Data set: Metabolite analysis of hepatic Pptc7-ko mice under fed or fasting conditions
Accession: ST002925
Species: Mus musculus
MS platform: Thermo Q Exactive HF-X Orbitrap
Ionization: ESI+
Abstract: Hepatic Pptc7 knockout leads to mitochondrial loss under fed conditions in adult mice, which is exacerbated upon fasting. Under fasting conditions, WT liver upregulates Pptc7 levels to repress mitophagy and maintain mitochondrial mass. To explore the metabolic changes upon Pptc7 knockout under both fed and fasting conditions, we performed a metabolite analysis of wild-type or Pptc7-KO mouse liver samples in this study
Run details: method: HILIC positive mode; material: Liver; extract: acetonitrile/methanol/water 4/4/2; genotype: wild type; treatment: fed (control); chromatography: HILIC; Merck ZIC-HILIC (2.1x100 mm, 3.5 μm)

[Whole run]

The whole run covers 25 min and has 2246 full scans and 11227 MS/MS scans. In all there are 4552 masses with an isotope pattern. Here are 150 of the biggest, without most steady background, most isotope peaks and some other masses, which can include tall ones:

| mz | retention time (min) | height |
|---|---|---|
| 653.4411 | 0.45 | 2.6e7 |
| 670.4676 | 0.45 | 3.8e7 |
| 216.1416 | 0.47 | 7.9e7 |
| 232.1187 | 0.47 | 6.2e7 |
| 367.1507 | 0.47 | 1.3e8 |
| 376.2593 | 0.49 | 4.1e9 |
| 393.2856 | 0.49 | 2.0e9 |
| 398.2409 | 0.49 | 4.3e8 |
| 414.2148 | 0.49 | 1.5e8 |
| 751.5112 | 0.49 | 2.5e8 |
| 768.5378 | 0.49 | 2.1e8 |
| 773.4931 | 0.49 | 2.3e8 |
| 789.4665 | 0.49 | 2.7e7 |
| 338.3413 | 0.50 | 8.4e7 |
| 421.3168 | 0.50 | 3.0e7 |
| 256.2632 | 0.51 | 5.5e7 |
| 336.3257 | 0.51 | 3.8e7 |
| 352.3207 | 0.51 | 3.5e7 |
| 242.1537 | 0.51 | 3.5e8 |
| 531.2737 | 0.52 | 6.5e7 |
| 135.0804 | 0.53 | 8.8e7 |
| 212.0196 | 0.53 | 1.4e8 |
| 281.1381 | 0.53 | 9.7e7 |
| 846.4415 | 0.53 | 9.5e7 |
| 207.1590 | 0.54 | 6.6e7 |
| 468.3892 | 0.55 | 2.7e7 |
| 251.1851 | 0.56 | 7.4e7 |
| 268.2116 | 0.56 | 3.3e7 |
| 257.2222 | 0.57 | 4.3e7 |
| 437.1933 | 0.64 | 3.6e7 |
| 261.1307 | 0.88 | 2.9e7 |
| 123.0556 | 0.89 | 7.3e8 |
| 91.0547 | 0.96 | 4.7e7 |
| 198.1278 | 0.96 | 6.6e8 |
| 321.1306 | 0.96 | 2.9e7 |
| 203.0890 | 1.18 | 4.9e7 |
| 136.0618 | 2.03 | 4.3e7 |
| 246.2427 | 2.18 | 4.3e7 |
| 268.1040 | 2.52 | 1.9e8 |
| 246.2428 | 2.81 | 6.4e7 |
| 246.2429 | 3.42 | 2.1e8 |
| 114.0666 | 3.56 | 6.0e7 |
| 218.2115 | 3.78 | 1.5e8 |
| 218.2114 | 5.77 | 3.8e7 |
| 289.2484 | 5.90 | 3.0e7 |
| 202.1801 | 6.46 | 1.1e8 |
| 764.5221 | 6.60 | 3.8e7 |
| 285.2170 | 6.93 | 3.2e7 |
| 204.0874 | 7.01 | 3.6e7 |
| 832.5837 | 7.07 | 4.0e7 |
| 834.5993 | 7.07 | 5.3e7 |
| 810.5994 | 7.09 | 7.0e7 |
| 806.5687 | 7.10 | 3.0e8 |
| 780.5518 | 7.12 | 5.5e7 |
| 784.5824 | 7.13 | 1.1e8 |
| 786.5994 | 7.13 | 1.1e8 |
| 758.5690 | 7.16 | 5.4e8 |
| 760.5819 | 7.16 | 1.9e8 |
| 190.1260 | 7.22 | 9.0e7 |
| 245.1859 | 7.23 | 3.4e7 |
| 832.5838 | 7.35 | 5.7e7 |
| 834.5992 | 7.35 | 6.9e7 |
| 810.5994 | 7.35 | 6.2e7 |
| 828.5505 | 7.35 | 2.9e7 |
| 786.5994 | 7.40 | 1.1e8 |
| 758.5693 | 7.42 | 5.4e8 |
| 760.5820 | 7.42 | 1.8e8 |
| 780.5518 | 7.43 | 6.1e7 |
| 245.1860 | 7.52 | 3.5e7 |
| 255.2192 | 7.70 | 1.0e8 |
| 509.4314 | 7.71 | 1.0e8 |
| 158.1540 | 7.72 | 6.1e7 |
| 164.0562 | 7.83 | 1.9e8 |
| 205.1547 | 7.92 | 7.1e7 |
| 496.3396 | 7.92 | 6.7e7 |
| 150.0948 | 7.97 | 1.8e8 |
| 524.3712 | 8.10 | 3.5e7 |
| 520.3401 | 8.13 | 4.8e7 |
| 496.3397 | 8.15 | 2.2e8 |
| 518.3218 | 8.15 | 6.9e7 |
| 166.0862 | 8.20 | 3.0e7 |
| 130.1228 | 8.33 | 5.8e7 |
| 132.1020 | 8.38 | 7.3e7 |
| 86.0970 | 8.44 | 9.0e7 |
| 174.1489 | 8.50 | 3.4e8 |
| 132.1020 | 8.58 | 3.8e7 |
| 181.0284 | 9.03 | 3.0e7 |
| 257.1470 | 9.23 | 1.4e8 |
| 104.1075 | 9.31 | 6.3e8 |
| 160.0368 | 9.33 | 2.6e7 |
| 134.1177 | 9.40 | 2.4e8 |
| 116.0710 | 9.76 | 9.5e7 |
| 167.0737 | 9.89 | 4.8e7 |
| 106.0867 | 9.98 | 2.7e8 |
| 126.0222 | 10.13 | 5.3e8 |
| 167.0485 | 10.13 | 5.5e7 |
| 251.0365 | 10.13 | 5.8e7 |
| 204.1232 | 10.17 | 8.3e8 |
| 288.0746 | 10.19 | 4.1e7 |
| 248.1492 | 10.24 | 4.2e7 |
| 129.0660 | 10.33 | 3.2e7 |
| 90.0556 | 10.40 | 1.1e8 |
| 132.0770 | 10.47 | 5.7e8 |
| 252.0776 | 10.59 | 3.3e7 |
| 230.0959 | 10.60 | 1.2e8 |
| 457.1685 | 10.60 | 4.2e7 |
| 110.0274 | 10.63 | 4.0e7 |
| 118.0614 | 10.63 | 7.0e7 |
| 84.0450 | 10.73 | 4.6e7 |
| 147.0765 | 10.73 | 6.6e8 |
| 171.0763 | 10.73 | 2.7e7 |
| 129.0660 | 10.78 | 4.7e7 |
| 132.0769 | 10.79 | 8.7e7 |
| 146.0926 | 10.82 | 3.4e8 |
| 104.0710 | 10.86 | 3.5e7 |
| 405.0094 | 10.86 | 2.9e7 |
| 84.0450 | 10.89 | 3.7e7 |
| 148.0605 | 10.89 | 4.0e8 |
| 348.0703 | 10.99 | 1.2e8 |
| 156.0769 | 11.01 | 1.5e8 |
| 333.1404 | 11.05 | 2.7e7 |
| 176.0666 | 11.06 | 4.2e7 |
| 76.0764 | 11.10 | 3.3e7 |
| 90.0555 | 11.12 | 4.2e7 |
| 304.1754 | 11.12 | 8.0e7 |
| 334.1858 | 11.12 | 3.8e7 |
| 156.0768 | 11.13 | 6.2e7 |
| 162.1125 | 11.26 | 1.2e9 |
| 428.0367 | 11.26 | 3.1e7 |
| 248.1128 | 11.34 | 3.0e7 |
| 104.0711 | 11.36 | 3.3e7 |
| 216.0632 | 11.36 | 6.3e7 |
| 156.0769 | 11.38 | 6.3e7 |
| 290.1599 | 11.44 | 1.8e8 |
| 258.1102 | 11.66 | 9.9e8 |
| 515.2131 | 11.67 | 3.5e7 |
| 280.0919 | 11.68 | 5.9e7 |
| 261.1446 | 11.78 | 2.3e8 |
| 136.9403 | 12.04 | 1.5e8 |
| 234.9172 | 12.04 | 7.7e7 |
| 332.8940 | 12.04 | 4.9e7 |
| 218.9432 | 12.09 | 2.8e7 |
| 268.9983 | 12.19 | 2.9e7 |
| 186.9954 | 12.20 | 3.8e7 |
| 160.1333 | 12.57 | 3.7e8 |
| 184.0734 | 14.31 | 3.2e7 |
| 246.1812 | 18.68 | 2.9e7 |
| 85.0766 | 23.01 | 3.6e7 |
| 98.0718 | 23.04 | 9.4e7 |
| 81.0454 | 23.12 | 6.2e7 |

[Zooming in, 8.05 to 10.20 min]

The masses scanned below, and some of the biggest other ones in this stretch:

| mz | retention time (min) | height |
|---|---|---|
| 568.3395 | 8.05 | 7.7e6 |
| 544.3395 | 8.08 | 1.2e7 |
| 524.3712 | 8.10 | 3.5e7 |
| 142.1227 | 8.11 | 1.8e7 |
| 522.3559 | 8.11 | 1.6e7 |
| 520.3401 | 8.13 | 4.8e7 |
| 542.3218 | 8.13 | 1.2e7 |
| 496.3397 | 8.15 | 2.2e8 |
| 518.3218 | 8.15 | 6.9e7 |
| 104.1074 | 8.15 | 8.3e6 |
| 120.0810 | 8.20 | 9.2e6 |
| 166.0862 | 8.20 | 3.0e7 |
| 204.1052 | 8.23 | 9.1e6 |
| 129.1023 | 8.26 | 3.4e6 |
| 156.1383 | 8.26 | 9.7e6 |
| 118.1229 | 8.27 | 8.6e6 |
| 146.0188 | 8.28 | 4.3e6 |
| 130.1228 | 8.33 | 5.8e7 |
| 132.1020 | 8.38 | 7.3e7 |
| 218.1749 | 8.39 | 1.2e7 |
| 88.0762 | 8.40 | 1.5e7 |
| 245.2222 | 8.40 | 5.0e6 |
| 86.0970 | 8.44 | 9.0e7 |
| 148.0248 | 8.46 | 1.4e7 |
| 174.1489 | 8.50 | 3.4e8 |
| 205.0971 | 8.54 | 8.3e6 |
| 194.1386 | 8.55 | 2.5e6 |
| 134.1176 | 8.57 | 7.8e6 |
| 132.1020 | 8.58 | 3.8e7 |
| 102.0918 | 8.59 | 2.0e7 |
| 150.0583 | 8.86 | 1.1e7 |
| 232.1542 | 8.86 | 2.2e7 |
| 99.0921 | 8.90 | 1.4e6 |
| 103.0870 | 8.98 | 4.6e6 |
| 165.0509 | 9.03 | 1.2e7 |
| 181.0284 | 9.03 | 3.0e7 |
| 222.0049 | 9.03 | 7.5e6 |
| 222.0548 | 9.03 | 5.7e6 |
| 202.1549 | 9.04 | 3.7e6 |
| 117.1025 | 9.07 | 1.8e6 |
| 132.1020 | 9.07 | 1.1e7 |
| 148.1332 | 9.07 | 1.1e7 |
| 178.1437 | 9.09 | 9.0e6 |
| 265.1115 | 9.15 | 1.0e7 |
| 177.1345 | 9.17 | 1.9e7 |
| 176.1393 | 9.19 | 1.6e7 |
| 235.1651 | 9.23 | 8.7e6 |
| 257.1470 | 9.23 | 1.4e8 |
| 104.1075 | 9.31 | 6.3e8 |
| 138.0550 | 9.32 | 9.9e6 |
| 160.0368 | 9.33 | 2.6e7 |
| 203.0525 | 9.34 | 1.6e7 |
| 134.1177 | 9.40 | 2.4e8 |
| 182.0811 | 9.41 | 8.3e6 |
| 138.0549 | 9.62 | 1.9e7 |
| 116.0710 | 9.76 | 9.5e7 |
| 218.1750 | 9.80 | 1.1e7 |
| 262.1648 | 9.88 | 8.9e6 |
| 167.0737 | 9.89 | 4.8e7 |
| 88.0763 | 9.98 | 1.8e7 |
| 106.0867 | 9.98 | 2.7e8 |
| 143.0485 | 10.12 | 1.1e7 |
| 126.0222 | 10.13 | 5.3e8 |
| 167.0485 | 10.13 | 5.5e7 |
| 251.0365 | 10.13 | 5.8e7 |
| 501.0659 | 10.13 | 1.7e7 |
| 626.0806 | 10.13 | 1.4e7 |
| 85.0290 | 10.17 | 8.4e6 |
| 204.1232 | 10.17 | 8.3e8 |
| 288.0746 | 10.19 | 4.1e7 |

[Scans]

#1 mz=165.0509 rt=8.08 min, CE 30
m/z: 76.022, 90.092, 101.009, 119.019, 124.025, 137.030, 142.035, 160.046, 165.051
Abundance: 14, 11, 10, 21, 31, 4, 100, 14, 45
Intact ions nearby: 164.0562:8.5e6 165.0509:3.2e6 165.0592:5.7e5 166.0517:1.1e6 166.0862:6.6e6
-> Probably not a sample metabolite as such: magnesium adduct ion, MgC6H9N2O2+. Confidence 0.94.

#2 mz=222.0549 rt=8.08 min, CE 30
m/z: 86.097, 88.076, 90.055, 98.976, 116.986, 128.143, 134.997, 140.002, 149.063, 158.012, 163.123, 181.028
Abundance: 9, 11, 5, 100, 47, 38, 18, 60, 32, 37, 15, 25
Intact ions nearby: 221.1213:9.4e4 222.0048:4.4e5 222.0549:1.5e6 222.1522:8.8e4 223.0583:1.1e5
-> Probably not a sample metabolite as such: calcium adduct ion, CaC8H12N3O2+. Confidence 0.70.

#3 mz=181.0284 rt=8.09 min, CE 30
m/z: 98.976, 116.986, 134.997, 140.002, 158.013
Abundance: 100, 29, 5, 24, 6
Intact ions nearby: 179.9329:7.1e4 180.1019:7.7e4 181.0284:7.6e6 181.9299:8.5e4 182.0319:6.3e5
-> Probably not a sample metabolite as such: calcium adduct ion, CaC6H9N2O2+. Confidence 0.89.

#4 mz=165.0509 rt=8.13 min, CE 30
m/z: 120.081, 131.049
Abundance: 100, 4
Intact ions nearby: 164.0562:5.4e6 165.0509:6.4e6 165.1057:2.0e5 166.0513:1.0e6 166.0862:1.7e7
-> Probably not a sample metabolite as such: magnesium adduct ion, MgC6H9N2O2+. A better scan would help confirm this. Confidence 0.92.

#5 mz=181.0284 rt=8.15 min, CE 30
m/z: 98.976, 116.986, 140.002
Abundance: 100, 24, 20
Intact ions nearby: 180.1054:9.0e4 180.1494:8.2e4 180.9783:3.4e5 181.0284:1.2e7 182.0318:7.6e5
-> Probably not a sample metabolite as such: calcium adduct ion, CaC6H9N2O2+. Confidence 0.89.

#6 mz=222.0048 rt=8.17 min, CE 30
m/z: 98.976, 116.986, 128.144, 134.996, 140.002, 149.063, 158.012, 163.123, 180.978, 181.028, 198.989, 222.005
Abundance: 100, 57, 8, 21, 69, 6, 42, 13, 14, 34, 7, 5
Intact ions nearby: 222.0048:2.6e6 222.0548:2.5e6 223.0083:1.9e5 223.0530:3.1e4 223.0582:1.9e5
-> Probably not a sample metabolite as such: calcium adduct ion, CaC6H9NO4Na+. Confidence 0.94.

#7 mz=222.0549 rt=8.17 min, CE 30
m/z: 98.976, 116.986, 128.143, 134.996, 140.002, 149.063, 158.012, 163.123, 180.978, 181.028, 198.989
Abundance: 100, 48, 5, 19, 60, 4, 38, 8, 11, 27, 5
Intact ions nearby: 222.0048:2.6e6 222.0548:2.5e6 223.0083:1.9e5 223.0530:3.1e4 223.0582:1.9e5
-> Probably not a sample metabolite as such: calcium adduct ion, CaC8H12N3O2+. Confidence 0.70. The spectrum may be mixed.

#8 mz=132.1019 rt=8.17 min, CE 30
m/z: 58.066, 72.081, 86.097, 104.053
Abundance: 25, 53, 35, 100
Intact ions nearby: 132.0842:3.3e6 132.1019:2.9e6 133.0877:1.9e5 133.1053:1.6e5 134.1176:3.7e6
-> Neutral losses: CH2O2 to 86.097, C2H4O2 to 72.081. Assigned ions: 86.097 C5H12N+, 72.081 C4H10N+. Likely formula C6H13NO2 ([M+H]+, ion C6H14NO2+). Confidence 0.79. The spectrum may be mixed.
Possible structures for C6H13NO2 [M+H]+ (probability):
- Norleucine, CCCCC(N)C(=O)O 0.18
- N,N-Diethylglycine, CCN(CC)CC(=O)O 0.04
- not listed 0.78

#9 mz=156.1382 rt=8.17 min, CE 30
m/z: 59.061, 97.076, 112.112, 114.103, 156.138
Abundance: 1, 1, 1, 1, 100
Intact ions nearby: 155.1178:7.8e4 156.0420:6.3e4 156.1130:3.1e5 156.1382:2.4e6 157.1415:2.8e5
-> The ion is C9H18NO+. This ion alone may not settle the call.

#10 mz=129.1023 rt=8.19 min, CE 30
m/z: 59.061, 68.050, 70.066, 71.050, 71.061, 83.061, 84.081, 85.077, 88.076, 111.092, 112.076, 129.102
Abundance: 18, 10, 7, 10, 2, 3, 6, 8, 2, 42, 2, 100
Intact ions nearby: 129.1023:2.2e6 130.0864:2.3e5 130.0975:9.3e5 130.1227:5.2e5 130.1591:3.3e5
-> Neutral losses: H2O to 111.092, CH3NO to 84.081. Peaks explained: 111.092 C6H11N2+, 59.061 C2H7N2+. Likely formula C6H12N2O ([M+H]+, ion C6H13N2O+). Confidence 0.77.

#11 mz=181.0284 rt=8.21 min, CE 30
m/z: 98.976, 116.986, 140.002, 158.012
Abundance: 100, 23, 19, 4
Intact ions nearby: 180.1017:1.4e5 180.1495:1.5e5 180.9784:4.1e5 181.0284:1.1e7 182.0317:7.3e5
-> Probably not a sample metabolite as such: calcium adduct ion, CaC6H9N2O2+. Confidence 0.89.

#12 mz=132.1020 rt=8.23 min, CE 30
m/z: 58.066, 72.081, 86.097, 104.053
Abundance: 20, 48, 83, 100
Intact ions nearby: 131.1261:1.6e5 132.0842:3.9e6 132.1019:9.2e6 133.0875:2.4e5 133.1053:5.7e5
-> Neutral losses: CH2O2 to 86.097, C2H4O2 to 72.081. Assigned product ions: 86.097 C5H12N+, 72.081 C4H10N+, 58.066 C3H8N+. The ion is C6H14NO2+. Confidence 0.99.
Possible structures for C6H13NO2 [M+H]+ (probability):
- 2-(propylamino)propanoic acid, CCCNC(C)C(=O)O 0.09
- N-Me-Nva-OH.HCl, CCCC(NC)C(=O)O 0.04
- Norleucine, CCCCC(N)C(=O)O 0.03
- not listed 0.84

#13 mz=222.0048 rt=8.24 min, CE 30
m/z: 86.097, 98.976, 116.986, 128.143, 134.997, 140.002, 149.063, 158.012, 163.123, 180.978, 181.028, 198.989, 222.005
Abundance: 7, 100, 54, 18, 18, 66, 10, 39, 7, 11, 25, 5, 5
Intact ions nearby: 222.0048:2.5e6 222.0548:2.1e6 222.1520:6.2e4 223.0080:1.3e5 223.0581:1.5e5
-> Probably not a sample metabolite as such: calcium adduct ion, CaC6H9NO4Na+. Confidence 0.94.

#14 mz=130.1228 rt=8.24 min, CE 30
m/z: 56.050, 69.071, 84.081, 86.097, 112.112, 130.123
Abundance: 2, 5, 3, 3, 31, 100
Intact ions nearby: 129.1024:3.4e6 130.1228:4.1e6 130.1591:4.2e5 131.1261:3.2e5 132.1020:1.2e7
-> Neutral losses: H2O to 112.112, C2H6O to 84.081. Assigned ions: 112.112 C7H14N+, 86.097 C5H12N+, 84.081 C5H10N+, 69.071 C5H9+. [M+H]+ of C7H15NO, probably OCCN1CCCCC1. Confidence 0.82. Class: Piperidines.
Possible structures for C7H15NO [M+H]+ (probability):
- OCCN1CCCCC1 0.82
- not listed 0.18

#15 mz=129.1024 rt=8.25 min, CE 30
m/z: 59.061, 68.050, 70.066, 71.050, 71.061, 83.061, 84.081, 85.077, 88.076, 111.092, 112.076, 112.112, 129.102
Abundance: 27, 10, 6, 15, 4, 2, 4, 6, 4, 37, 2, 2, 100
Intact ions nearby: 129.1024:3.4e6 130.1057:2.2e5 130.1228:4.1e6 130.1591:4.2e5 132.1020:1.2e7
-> Neutral losses: H2O to 111.092, CH3NO to 84.081. Fragment formulas: 111.092 C6H11N2+, 85.077 C4H9N2+, 71.050 C4H7O+, 70.066 C4H8N+, 68.050 C4H6N+, 59.061 C2H7N2+. Likely formula C6H12N2O ([M+H]+, ion C6H13N2O+). Confidence 0.77.

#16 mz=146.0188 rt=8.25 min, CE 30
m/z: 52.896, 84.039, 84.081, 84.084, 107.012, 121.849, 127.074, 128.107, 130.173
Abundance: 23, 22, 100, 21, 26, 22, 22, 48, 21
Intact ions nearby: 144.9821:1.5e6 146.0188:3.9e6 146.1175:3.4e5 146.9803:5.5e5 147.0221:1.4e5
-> Formula: undetermined. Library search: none.

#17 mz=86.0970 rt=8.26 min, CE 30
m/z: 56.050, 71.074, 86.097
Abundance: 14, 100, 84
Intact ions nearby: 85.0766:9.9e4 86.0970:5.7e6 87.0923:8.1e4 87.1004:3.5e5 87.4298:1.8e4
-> Best ion formula, uncertain: C5H12N+. Confidence 0.84.
Possible structures (probability):
- n,n,n-trimethylethenaminium, C=C[N+](C)(C)C as [M]+ 0.17
- diethyl(methanidylidene)azanium, [CH-]=[N+](CC)CC as [M+H]+ 0.07
- N-ethenyl-N-methylethanamine, C=CN(C)CC as [M+H]+ 0.03
- not listed 0.73

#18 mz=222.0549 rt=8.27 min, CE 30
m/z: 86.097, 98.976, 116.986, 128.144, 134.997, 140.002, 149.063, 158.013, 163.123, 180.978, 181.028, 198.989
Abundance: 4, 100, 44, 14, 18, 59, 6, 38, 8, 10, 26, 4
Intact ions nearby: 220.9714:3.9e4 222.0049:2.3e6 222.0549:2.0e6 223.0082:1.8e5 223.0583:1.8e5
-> Probably not a sample metabolite as such: calcium adduct ion, CaC8H12N3O2+. Confidence 0.70. The spectrum may be mixed.

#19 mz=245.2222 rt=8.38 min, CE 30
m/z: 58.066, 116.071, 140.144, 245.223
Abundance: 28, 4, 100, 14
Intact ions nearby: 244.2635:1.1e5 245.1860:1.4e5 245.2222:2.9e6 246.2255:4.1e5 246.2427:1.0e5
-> Assigned product ions: 140.144 C9H18N+, 116.071 C5H10NO2+, 58.066 C3H8N+. Likely formula C13H28N2O2 ([M+H]+, ion C13H29N2O2+). Confidence 0.97.
Possible structures for C13H28N2O2 [M+H]+ (probability):
- CC1(C)CC(N(CCO)CCO)CC(C)(C)N1 0.27
- CC1(C)CC(NCCOCCO)CC(C)(C)N1 0.07
- not listed 0.66

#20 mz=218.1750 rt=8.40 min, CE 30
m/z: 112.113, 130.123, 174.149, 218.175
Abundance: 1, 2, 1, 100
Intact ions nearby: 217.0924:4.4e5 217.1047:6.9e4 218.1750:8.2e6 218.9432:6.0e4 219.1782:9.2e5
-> Assigned product ions: 130.123 C7H16NO+, 112.113 C7H14N+. The ion is C11H24NO3+. Confidence 0.99.

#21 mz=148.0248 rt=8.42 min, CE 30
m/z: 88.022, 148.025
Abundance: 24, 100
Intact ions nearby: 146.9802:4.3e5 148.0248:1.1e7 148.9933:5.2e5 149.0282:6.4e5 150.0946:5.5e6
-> The ion is C5H10NS2+. Confidence 1.00.

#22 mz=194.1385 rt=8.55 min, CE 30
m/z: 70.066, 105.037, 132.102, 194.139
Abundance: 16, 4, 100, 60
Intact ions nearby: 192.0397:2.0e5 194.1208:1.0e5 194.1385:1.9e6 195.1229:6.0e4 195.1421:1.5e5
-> Fragments: 132.102 C6H14NO2+, 70.066 C4H8N+. The ion is C8H20NO4+. Confidence 1.00. Class: Organonitrogen compounds.

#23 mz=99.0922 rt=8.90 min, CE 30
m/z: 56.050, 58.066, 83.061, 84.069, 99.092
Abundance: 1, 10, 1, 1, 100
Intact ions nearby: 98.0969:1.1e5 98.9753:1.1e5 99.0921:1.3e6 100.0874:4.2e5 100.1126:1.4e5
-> The ion is C5H11N2+. Confidence 0.94.

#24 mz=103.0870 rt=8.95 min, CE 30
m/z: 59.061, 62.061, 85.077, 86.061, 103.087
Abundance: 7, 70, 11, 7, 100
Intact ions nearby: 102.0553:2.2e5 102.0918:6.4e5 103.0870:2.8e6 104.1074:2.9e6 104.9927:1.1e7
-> Fragment formulas: 86.061 C4H8NO+, 85.077 C4H9N2+, 62.061 C2H8NO+, 59.061 C2H7N2+. The ion is C4H11N2O+. Confidence 1.00.

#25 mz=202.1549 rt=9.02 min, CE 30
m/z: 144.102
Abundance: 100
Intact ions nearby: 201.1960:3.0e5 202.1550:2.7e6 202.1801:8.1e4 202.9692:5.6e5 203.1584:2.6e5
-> The ion is C9H20N3O2+. Confidence 0.95.

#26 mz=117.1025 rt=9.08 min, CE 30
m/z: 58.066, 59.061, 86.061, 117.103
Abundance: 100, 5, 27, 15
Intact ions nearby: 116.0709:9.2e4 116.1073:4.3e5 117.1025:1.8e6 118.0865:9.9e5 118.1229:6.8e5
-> Neutral losses: CH5N to 86.061. Fragment formulas: 86.061 C4H8NO+, 59.061 C2H7N2+, 58.066 C3H8N+. Best ion formula, uncertain: C5H13N2O+. Confidence 0.87.
Possible structures for C5H12N2O [M+H]+ (probability):
- N,N-dimethyl-2-(methylamino)acetamide, CNCC(=O)N(C)C 0.22
- 1-amino-3-(methylamino)butan-2-one, CNC(C)C(=O)CN 0.04
- not listed 0.74

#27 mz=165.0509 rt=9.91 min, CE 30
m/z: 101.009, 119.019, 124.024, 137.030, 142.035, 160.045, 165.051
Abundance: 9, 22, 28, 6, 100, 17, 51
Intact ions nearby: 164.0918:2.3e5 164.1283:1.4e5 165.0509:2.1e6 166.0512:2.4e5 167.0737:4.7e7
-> Probably not a sample metabolite as such: magnesium adduct ion, MgC6H9N2O2+. Confidence 0.94.

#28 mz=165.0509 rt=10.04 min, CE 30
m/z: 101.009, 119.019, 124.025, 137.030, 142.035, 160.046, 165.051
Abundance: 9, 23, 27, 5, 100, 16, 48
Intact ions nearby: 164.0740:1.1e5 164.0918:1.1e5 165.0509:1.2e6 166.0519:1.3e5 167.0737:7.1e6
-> Probably not a sample metabolite as such: magnesium adduct ion, MgC6H9N2O2+. Confidence 0.94.

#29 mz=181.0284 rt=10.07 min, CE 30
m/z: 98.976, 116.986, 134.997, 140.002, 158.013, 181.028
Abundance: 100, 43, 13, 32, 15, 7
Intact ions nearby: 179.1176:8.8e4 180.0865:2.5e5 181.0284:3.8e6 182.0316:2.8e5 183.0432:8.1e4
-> Probably not a sample metabolite as such: calcium adduct ion, CaC6H9N2O2+. Confidence 0.89.

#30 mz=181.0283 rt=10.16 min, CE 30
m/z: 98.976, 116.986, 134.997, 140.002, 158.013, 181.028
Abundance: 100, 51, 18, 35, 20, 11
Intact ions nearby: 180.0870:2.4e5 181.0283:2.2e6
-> Probably not a sample metabolite as such: calcium adduct ion, CaC6H9N2O2+. Confidence 0.89.

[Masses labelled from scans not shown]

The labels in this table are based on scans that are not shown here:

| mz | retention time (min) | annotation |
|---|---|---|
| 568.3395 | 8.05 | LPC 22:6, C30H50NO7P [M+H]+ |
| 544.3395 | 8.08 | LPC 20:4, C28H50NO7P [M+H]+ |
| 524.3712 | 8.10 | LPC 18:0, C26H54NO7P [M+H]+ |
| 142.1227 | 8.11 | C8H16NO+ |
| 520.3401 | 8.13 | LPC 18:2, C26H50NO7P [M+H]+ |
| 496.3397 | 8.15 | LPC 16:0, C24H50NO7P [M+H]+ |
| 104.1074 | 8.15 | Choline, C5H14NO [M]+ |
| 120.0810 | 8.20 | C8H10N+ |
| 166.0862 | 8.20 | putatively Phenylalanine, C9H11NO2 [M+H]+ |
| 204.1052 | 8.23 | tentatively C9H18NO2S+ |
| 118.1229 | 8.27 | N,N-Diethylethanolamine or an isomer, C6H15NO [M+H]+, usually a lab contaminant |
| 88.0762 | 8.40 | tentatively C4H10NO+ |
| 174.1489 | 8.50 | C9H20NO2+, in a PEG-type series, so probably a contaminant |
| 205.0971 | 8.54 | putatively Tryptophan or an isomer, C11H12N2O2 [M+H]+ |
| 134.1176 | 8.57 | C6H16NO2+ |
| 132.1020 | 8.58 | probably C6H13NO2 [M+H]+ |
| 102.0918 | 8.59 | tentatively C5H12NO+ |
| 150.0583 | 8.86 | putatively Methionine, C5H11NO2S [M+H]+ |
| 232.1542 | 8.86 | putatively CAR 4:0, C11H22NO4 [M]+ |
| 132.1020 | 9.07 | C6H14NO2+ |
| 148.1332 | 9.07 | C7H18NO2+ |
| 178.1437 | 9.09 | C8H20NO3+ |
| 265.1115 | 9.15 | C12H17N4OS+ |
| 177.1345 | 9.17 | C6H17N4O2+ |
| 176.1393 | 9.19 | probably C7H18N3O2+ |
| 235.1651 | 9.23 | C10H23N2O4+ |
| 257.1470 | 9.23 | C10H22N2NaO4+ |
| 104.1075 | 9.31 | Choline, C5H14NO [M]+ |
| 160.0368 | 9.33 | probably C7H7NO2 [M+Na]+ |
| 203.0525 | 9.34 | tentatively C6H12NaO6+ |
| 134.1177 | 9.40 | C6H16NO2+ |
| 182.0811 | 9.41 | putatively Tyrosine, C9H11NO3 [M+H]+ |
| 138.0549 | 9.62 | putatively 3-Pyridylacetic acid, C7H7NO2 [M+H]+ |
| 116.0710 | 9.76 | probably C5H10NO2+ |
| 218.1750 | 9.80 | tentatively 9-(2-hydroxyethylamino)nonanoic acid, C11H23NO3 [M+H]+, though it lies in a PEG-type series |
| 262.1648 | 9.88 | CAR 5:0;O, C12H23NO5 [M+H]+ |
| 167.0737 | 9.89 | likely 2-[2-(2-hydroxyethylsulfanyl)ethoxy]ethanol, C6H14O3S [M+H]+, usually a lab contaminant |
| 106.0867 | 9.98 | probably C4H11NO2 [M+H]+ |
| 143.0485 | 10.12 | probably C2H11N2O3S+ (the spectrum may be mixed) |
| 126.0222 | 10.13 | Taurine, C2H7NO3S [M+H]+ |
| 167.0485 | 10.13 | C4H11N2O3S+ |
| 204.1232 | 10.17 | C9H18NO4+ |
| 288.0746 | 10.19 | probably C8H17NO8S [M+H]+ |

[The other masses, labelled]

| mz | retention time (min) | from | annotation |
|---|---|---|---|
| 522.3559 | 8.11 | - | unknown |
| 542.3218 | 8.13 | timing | probably [M+Na]+ of the molecule that gives 520.3401 (LPC 18:2) |
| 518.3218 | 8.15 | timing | probably [M+Na]+ of the molecule that gives 496.3397 (LPC 16:0) |
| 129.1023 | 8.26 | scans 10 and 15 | probably C6H12N2O [M+H]+ |
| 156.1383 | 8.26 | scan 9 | probably C9H18NO+ |
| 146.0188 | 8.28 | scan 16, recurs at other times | unknown (perhaps background, or a peak's tail) |
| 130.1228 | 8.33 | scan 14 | likely OCCN1CCCCC1, C7H15NO [M+H]+, usually a lab contaminant |
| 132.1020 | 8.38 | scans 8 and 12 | probably C6H13NO2 [M+H]+ (the spectrum may be mixed) |
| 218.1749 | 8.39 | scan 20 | C11H24NO3+, in a PEG-type series, so probably a contaminant |
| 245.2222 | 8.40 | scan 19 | probably C13H28N2O2 [M+H]+ |
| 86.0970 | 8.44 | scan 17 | tentatively C5H12N+, in a PEG-type series, so probably a contaminant |
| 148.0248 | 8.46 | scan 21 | C5H10NS2+ |
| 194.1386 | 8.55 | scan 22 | C8H20NO4+ |
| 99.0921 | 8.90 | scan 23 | C5H11N2+ |
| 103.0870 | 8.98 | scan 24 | C4H11N2O+ |
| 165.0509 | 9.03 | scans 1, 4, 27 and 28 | probably a magnesium adduct ion |
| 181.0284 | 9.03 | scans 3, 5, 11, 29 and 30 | probably a calcium adduct ion |
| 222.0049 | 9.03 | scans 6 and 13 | probably a calcium adduct ion |
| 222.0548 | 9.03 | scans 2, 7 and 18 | probably a calcium adduct ion |
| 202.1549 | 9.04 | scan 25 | C9H20N3O2+ |
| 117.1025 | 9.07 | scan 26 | tentatively C5H13N2O+ |
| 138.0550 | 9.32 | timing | probably [M+H]+ of the molecule that gives 160.0368 (C7H7NO2) |
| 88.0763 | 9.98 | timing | probably [M+H-H2O]+ of the molecule that gives 106.0867 (C4H11NO2) |
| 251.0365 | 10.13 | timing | probably [2M+H]+ of the molecule that gives 126.0222 (Taurine) |
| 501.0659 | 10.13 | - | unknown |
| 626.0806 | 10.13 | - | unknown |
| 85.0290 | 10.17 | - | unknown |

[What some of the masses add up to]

- At 8.13 min, 2 masses probably come from one molecule, LPC 18:2 (C26H50NO7P): 520.3401 [M+H]+ and 542.3218 [M+Na]+.
- At 8.15 min, 2 masses probably come from one molecule, LPC 16:0 (C24H50NO7P): 496.3397 [M+H]+ and 518.3218 [M+Na]+.
- At 9.33 min, 2 masses probably come from one molecule, C7H7NO2: 160.0368 [M+Na]+ and 138.0550 [M+H]+.
- At 9.98 min, 2 masses probably come from one molecule, C4H11NO2: 106.0867 [M+H]+ and 88.0763 [M+H-H2O]+.
- At 10.13 min, 2 masses probably come from one molecule, Taurine (C2H7NO3S): 126.0222 [M+H]+ and 251.0365 [2M+H]+.